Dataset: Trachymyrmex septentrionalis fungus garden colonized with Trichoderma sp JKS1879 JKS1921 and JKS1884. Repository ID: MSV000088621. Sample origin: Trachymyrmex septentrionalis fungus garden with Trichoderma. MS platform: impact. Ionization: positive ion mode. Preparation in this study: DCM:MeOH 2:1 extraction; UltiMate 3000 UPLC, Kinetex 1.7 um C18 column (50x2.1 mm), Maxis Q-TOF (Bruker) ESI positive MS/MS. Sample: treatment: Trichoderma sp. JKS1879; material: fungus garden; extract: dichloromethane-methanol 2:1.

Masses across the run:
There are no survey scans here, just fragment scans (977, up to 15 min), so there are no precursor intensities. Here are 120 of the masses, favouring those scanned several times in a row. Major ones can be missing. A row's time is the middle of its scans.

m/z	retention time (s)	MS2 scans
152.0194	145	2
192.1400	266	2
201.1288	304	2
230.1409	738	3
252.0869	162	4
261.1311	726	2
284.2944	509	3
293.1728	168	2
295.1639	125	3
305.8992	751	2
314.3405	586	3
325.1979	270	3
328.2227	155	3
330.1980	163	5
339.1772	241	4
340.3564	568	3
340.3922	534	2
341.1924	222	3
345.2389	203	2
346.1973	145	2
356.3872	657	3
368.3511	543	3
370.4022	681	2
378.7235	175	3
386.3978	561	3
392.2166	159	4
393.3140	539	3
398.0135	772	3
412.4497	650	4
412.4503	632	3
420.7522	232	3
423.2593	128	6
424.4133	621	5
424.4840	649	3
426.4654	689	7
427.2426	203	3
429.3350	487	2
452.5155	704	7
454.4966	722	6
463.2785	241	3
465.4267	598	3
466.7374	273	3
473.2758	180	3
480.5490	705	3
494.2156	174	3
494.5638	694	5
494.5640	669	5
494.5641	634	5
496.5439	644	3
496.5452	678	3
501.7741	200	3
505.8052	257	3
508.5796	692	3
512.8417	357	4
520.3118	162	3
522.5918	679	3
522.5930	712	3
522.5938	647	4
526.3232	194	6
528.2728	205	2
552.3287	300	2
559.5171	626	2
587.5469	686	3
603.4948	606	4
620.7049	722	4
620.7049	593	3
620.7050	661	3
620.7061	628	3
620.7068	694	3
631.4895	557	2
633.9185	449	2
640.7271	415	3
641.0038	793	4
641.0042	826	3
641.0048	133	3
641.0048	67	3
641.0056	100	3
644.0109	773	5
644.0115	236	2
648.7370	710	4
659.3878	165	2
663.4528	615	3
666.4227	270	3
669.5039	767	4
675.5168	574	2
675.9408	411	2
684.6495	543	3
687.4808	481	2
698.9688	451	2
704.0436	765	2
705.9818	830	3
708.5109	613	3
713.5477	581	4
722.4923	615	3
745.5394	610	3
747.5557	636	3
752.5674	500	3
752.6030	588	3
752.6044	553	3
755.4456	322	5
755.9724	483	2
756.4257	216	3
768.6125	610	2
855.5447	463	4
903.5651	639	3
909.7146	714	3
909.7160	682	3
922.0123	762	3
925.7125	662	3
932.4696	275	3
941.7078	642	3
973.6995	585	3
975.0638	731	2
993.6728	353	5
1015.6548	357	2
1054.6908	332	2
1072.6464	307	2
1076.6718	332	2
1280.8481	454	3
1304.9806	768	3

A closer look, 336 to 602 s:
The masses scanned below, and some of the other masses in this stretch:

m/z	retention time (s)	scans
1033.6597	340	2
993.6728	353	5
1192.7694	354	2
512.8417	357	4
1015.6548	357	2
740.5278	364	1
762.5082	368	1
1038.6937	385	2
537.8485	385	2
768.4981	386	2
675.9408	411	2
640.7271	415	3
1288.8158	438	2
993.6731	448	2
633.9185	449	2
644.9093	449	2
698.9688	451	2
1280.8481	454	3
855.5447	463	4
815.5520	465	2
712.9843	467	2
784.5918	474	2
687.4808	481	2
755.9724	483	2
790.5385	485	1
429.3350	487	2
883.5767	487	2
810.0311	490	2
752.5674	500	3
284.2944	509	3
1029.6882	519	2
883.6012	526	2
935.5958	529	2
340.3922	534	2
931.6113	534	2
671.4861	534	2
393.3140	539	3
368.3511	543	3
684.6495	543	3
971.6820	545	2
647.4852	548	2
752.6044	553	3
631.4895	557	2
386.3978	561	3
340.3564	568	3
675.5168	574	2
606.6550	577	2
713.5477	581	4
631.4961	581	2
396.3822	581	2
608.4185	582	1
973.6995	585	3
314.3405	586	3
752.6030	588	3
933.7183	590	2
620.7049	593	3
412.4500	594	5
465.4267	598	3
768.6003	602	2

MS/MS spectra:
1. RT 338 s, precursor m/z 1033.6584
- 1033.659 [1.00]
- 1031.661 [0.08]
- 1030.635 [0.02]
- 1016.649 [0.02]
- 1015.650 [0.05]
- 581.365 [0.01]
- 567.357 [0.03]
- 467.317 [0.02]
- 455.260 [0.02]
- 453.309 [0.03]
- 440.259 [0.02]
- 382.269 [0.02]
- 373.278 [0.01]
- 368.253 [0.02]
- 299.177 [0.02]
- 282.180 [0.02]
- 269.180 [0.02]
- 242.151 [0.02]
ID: Losses from the precursor: H2O to 1015.650.

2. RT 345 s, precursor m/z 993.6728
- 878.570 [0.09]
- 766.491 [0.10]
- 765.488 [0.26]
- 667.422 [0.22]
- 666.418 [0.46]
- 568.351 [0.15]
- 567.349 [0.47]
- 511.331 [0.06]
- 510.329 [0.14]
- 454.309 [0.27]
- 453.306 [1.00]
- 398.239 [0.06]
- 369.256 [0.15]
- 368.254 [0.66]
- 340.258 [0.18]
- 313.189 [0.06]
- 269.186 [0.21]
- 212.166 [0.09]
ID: C49H89N10O11+; most likely C49H88N10O11 as [M+H]+. No structure assigned. Confidence 0.78.
Peaks:
212.166: C12H22NO2+

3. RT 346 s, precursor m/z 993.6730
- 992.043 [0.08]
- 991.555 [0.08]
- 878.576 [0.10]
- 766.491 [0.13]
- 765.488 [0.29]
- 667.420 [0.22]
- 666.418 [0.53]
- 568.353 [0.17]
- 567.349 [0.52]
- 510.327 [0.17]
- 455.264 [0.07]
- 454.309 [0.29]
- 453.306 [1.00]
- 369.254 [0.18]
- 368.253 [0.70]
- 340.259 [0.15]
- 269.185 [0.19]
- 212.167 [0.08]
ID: C49H89N10O11+; most likely C49H88N10O11 as [M+H]+. No structure assigned. Confidence 0.78.
Peaks:
212.167: C12H22NO2+

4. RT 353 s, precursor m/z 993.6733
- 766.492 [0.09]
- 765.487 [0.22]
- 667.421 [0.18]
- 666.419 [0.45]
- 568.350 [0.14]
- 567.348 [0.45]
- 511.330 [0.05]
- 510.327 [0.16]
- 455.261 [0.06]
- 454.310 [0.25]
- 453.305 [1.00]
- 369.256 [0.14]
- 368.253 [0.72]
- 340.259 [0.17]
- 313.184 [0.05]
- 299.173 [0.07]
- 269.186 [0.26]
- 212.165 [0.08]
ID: C49H89N10O11+; most likely C49H88N10O11 as [M+H]+. No structure assigned. Confidence 0.78.
Peaks:
212.165: C12H22NO2+

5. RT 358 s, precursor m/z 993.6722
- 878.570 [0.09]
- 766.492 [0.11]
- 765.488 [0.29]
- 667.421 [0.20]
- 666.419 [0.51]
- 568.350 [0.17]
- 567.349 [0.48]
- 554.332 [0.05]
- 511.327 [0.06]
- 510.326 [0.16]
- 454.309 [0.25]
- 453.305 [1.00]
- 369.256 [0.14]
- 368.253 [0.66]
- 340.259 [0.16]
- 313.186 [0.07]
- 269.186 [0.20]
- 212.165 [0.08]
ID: C49H89N10O11+; most likely C49H88N10O11 as [M+H]+. No structure assigned. Confidence 0.78.
Peaks:
212.165: C12H22NO2+

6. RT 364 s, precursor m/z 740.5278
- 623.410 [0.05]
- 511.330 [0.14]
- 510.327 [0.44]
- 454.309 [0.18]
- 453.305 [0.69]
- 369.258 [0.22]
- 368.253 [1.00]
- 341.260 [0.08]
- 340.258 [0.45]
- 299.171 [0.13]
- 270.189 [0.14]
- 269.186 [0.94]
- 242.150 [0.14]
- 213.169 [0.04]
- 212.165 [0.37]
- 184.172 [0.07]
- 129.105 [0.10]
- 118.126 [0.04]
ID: [M+H]+ of C37H69N7O8; a weak lead is Hypocrin NPDG A, CCCCCCCC(=O)NC(C)(C)C(=O)NCC(=O)NC(C(=O)NC(C)(C)C(=O)NCC(=O)NC(C(=O)NC(CO)CC(C)C)C(C)CC)C(C)C or something close to it. Confidence 0.52. Class: Polypeptides.
Peaks:
623.410: C32H55N4O8+
510.327: C20H44N7O8+
453.305: C18H41N6O7+
368.253: C14H34N5O6+
340.258: C13H34N5O5+
212.165: C12H22NO2+
184.172: C11H22NO+
Chance of each structure for C37H69N7O8 [M+H]+:
Hypocrin NPDG A, CCCCCCCC(=O)NC(C)(C)C(=O)NCC(=O)NC(C(=O)NC(C)(C)C(=O)NCC(=O)NC(C(=O)NC(CO)CC(C)C)C(C)CC)C(C)C: 33%
other: 67%

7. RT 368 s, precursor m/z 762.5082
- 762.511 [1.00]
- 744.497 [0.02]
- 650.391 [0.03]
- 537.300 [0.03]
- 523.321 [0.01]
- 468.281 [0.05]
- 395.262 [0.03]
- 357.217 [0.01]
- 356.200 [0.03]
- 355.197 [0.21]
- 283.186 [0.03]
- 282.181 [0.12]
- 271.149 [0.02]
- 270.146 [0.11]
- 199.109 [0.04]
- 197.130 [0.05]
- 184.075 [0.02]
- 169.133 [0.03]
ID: Comes out with scan 6, and the two masses fit one molecule, C37H69N7O8, as [M+H]+ there and [M+Na]+ here. That would make the ion C37H69N7NaO8+.
Peaks:
762.511: precursor
650.391: C29H53N7NaO8+
537.300: C23H42N6NaO7+
523.321: C23H44N6NaO6+
199.109: C9H15N2O3+
197.130: C10H17N2O2+
184.075: C10H11NNaO+
169.133: C9H17N2O+

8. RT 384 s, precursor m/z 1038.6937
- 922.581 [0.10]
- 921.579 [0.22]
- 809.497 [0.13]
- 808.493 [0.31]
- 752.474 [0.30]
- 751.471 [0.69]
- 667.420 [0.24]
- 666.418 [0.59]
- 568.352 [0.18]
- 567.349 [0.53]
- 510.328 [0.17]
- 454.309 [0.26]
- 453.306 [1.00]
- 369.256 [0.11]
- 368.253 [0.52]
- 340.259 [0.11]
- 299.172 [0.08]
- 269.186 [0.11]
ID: C50H92N11O12+; most likely C50H91N11O12 as [M+H]+. No structure assigned. Confidence 0.97. Class: Polypeptides.
Peaks:
921.579: C44H77N10O11+
Chance of each structure for C50H91N11O12 [M+H]+:
CCCCCCCC(=O)NC(C)(C)C(=O)NCC(=O)NC(C(=O)NC(C)(C)C(=O)NCC(=O)NCC(=O)NC(C(=O)NC(C)(C)C(=O)NCC(=O)NC(C(=O)NC(CO)CC(C)C)C(C)CC)C(C)C)C(C)C: 48%
other: 52%

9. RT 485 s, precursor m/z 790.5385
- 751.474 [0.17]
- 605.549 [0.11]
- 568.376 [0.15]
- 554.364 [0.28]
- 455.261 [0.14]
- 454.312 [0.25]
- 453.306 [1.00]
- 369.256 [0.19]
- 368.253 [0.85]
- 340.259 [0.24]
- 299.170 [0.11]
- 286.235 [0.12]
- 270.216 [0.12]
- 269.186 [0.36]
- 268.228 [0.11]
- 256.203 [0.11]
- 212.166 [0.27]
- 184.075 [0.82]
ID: Ion formula probably C45H77NO8P+. Confidence 0.74.
Peaks:
568.376: C31H55NO6P+
554.364: C30H53NO6P+
453.306: C25H44NO4P+•
268.228: C16H30NO2+
212.166: C12H22NO2+
184.075: C5H15NO4P+

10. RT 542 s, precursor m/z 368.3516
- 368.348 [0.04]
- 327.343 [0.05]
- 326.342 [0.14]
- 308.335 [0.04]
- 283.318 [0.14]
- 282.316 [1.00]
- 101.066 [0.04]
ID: Composition C23H46NO2+; not identified further. Confidence 0.99.
Peaks:
326.342: C21H44NO+ loss of C2H2O
282.316: C19H40N+ loss of C4H6O2

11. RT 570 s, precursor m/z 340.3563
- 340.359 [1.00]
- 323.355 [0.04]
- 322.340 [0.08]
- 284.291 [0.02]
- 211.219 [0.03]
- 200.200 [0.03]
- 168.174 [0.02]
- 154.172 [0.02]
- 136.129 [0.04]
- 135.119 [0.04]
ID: Ion formula probably C22H46NO+. A better scan would help confirm this.

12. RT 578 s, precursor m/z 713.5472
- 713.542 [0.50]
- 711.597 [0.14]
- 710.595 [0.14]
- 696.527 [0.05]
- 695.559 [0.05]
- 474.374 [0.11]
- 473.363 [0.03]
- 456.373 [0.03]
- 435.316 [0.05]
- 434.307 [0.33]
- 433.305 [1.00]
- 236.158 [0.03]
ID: Ion formula probably C46H74NaO4+.

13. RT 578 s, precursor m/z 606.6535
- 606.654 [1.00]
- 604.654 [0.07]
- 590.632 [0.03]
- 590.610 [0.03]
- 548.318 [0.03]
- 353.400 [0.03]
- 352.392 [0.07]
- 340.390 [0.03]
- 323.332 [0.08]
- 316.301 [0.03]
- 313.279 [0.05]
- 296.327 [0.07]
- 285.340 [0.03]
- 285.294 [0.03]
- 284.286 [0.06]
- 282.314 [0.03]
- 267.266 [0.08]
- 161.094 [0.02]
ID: Not annotated.

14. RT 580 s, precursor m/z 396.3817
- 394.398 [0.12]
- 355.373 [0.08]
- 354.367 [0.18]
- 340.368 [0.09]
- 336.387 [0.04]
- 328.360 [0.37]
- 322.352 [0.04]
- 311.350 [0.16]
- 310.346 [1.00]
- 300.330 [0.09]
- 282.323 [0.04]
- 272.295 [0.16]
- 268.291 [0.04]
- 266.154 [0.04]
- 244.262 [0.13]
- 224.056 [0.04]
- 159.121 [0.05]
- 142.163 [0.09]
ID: Ion formula probably C25H50NO2+. A better scan would help confirm this.

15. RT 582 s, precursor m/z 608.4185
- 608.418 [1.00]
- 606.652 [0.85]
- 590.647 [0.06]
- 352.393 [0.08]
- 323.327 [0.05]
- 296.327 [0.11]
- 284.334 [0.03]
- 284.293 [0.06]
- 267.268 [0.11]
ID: Ion formula probably C36H60NNaO3P+. Another ion of the same compound would help confirm this.

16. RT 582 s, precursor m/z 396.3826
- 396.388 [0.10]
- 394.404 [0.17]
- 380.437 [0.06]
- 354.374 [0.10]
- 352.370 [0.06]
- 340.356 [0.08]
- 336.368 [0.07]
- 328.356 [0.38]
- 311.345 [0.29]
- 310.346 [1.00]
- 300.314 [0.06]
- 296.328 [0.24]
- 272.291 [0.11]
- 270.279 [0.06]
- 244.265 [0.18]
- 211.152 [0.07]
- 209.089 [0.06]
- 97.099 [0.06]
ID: Ion formula probably C25H50NO2+. A better scan would help confirm this.

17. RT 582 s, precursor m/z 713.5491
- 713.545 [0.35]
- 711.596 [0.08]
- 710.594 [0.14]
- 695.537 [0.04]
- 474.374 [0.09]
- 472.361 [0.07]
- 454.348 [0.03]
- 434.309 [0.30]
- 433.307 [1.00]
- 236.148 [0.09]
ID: Ion formula probably C46H74NaO4+. Confidence 0.63. Class: Steroids and steroid derivatives.
Peaks:
713.545: precursor
433.307: C28H42NaO2+

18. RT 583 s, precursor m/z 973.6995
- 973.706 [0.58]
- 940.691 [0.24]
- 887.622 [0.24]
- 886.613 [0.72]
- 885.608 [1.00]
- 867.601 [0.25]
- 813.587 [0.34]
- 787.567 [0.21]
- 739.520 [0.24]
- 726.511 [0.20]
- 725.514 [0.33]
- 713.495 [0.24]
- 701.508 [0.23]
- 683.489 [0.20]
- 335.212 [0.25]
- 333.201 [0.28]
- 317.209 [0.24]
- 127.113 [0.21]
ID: Low-mass fragments fit 127.113 C8H15O+.

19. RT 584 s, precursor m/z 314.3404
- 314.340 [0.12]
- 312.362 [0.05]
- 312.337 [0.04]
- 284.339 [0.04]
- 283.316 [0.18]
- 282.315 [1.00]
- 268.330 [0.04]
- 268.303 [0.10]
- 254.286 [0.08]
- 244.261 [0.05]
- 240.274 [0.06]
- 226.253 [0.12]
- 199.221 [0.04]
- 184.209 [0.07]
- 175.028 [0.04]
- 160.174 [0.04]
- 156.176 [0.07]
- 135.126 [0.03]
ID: Losses from the precursor: CH4O to 282.315. Ranked ion formulas (unconfirmed): C20H44NO+ 0.60. If right, neutral C20H43NO, [M+H]+. Under C20H44NO+: assigned product ions: 282.315 C19H40N+, 268.303 C18H38N+, 254.286 C17H36N+, 226.253 C15H32N+, 156.176 C10H22N+.

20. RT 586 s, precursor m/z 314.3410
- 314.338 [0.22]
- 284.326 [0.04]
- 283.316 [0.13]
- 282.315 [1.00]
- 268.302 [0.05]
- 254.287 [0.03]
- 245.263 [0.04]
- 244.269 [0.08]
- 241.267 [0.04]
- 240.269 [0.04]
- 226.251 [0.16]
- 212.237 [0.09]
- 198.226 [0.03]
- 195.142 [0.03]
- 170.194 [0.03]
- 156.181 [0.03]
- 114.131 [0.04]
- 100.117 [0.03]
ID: Losses from the precursor: CH4O to 282.315. Ranked ion formulas (unconfirmed): C20H44NO+ 0.47.

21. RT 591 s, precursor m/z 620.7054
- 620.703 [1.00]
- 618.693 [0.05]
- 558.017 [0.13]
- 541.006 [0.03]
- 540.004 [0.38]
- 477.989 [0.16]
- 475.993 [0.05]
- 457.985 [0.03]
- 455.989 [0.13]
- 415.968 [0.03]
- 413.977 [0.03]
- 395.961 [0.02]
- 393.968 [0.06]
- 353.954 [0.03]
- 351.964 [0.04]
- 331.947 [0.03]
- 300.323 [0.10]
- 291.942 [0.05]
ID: Likely inorganic or metal-containing ion. Confidence 0.80.

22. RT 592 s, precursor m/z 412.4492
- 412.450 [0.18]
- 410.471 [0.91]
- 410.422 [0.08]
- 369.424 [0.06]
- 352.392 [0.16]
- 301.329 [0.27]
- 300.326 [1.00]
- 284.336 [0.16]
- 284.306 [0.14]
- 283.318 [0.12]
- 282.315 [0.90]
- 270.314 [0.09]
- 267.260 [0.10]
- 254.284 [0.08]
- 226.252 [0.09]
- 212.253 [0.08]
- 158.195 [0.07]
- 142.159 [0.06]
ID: Composition C27H58NO+; not identified further. A better scan would help confirm this.

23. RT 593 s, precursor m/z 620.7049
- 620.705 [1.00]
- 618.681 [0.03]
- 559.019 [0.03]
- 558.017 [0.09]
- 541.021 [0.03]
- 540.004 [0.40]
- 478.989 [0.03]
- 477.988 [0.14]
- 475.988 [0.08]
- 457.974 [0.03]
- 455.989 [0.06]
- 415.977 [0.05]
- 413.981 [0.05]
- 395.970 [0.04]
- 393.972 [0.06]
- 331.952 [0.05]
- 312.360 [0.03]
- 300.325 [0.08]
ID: Likely inorganic or metal-containing ion. Confidence 0.80.

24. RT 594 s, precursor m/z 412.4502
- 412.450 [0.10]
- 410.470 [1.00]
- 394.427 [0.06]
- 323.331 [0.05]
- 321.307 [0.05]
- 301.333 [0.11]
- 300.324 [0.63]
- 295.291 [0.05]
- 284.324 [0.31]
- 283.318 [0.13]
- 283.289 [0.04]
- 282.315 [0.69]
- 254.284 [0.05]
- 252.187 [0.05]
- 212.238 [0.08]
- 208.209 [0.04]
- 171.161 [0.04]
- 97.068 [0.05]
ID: Composition C27H58NO+; not identified further. A better scan would help confirm this.

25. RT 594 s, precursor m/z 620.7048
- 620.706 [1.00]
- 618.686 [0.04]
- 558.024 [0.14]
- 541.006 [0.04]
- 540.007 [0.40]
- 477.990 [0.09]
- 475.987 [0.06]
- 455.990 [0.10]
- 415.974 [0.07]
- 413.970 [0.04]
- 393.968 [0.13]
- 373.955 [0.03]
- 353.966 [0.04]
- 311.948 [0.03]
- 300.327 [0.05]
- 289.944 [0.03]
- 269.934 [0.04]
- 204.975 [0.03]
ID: Likely inorganic or metal-containing ion. Confidence 0.80.

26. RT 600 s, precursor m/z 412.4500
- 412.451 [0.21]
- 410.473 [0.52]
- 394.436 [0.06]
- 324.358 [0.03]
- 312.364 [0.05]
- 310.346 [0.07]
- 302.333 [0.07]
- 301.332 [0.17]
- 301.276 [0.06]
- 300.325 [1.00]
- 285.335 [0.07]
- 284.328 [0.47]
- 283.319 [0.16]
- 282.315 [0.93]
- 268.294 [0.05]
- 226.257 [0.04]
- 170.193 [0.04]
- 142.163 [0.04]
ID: Ion formula probably C27H58NO+. A better scan would help confirm this.

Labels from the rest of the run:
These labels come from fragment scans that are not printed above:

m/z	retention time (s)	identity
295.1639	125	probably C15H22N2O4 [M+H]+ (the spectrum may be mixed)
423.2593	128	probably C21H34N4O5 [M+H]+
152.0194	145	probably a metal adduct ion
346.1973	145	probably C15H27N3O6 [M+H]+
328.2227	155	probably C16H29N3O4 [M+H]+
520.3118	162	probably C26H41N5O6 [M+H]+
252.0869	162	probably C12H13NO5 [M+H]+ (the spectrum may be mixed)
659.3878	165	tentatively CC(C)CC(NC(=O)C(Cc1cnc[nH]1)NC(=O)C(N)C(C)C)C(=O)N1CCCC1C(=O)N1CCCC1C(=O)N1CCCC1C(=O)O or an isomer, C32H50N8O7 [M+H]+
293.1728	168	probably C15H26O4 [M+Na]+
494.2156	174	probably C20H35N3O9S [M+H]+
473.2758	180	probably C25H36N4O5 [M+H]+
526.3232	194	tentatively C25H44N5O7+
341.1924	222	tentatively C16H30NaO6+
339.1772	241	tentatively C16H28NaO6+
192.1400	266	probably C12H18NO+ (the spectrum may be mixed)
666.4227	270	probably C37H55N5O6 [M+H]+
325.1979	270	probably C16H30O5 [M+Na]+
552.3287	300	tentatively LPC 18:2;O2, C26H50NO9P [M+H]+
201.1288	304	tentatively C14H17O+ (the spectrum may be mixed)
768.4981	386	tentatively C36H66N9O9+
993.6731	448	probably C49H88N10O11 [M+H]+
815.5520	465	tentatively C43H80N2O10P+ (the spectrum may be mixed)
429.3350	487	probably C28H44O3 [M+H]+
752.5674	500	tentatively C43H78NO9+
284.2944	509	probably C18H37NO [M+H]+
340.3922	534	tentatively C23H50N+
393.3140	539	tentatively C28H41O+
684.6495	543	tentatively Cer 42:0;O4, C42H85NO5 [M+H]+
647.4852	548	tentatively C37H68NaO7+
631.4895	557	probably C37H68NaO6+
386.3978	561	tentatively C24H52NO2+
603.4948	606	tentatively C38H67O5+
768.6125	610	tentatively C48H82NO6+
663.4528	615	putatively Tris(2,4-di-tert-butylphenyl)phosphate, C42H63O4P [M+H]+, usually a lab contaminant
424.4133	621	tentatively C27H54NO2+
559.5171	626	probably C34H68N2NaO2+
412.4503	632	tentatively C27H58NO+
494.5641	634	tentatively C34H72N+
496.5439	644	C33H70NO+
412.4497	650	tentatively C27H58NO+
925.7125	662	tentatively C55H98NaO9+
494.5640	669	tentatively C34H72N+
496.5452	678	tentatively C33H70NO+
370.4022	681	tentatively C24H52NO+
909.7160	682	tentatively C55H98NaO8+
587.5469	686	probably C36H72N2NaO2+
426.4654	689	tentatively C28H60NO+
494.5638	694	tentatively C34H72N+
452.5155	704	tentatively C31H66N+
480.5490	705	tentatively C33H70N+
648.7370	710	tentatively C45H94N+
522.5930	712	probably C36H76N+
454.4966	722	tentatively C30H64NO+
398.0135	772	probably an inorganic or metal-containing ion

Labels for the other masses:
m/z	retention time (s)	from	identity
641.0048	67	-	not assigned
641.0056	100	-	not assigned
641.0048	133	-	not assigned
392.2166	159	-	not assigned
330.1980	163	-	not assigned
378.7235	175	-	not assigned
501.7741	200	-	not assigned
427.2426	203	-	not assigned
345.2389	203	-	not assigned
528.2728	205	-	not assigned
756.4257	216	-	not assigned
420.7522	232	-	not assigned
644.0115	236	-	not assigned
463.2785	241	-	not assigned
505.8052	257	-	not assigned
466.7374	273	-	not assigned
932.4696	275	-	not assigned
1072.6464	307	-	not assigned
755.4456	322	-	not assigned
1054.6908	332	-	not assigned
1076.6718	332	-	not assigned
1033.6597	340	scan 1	not assigned
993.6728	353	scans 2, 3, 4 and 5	probably C49H88N10O11 [M+H]+
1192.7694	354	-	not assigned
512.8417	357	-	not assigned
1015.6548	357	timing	probably [M+Na]+ of the molecule that gives 993.6728 (C49H88N10O11)
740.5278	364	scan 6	tentatively Hypocrin NPDG A or an isomer, C37H69N7O8 [M+H]+
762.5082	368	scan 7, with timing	probably [M+Na]+ of the molecule that gives 740.5278 (tentatively Hypocrin NPDG A or an isomer)
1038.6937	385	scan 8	probably C50H91N11O12 [M+H]+
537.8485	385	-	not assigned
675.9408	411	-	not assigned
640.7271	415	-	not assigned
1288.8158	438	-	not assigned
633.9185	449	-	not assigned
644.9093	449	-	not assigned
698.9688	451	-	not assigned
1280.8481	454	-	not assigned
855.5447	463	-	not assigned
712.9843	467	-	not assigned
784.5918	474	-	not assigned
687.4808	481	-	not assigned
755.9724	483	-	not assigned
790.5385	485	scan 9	tentatively C45H77NO8P+
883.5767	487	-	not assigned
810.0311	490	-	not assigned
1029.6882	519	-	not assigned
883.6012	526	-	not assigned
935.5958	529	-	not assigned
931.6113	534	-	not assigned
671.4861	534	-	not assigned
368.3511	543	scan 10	C23H46NO2+
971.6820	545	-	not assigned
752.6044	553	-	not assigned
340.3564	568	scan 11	tentatively C22H46NO+
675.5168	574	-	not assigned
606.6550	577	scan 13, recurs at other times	not assigned (perhaps background, or a peak's tail)
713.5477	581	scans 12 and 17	tentatively C46H74NaO4+
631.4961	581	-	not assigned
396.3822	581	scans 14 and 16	tentatively C25H50NO2+
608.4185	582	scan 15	tentatively C36H60NNaO3P+
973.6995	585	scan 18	not assigned
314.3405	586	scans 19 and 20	not assigned
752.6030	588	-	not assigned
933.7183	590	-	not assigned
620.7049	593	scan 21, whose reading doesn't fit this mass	not assigned
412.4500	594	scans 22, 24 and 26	probably C27H58NO+
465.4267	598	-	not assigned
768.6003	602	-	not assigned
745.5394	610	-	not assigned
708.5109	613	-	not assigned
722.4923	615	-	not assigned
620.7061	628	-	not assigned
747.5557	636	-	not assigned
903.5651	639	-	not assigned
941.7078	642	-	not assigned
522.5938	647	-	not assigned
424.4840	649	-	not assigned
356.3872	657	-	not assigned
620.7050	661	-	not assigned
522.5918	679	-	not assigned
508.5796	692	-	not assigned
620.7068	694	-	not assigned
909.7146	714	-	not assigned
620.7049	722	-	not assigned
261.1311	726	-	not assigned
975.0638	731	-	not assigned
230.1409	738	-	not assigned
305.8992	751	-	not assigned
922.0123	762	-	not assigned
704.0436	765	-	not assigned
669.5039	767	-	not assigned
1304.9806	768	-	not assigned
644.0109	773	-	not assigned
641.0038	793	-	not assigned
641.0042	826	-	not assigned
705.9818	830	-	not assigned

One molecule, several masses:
- At 353 s, 2 masses probably come from one molecule, C49H88N10O11: 993.6728 [M+H]+ and 1015.6548 [M+Na]+.
- At 364 s, 2 masses probably come from one molecule, tentatively Hypocrin NPDG A or an isomer (C37H69N7O8): 740.5278 [M+H]+ and 762.5082 [M+Na]+.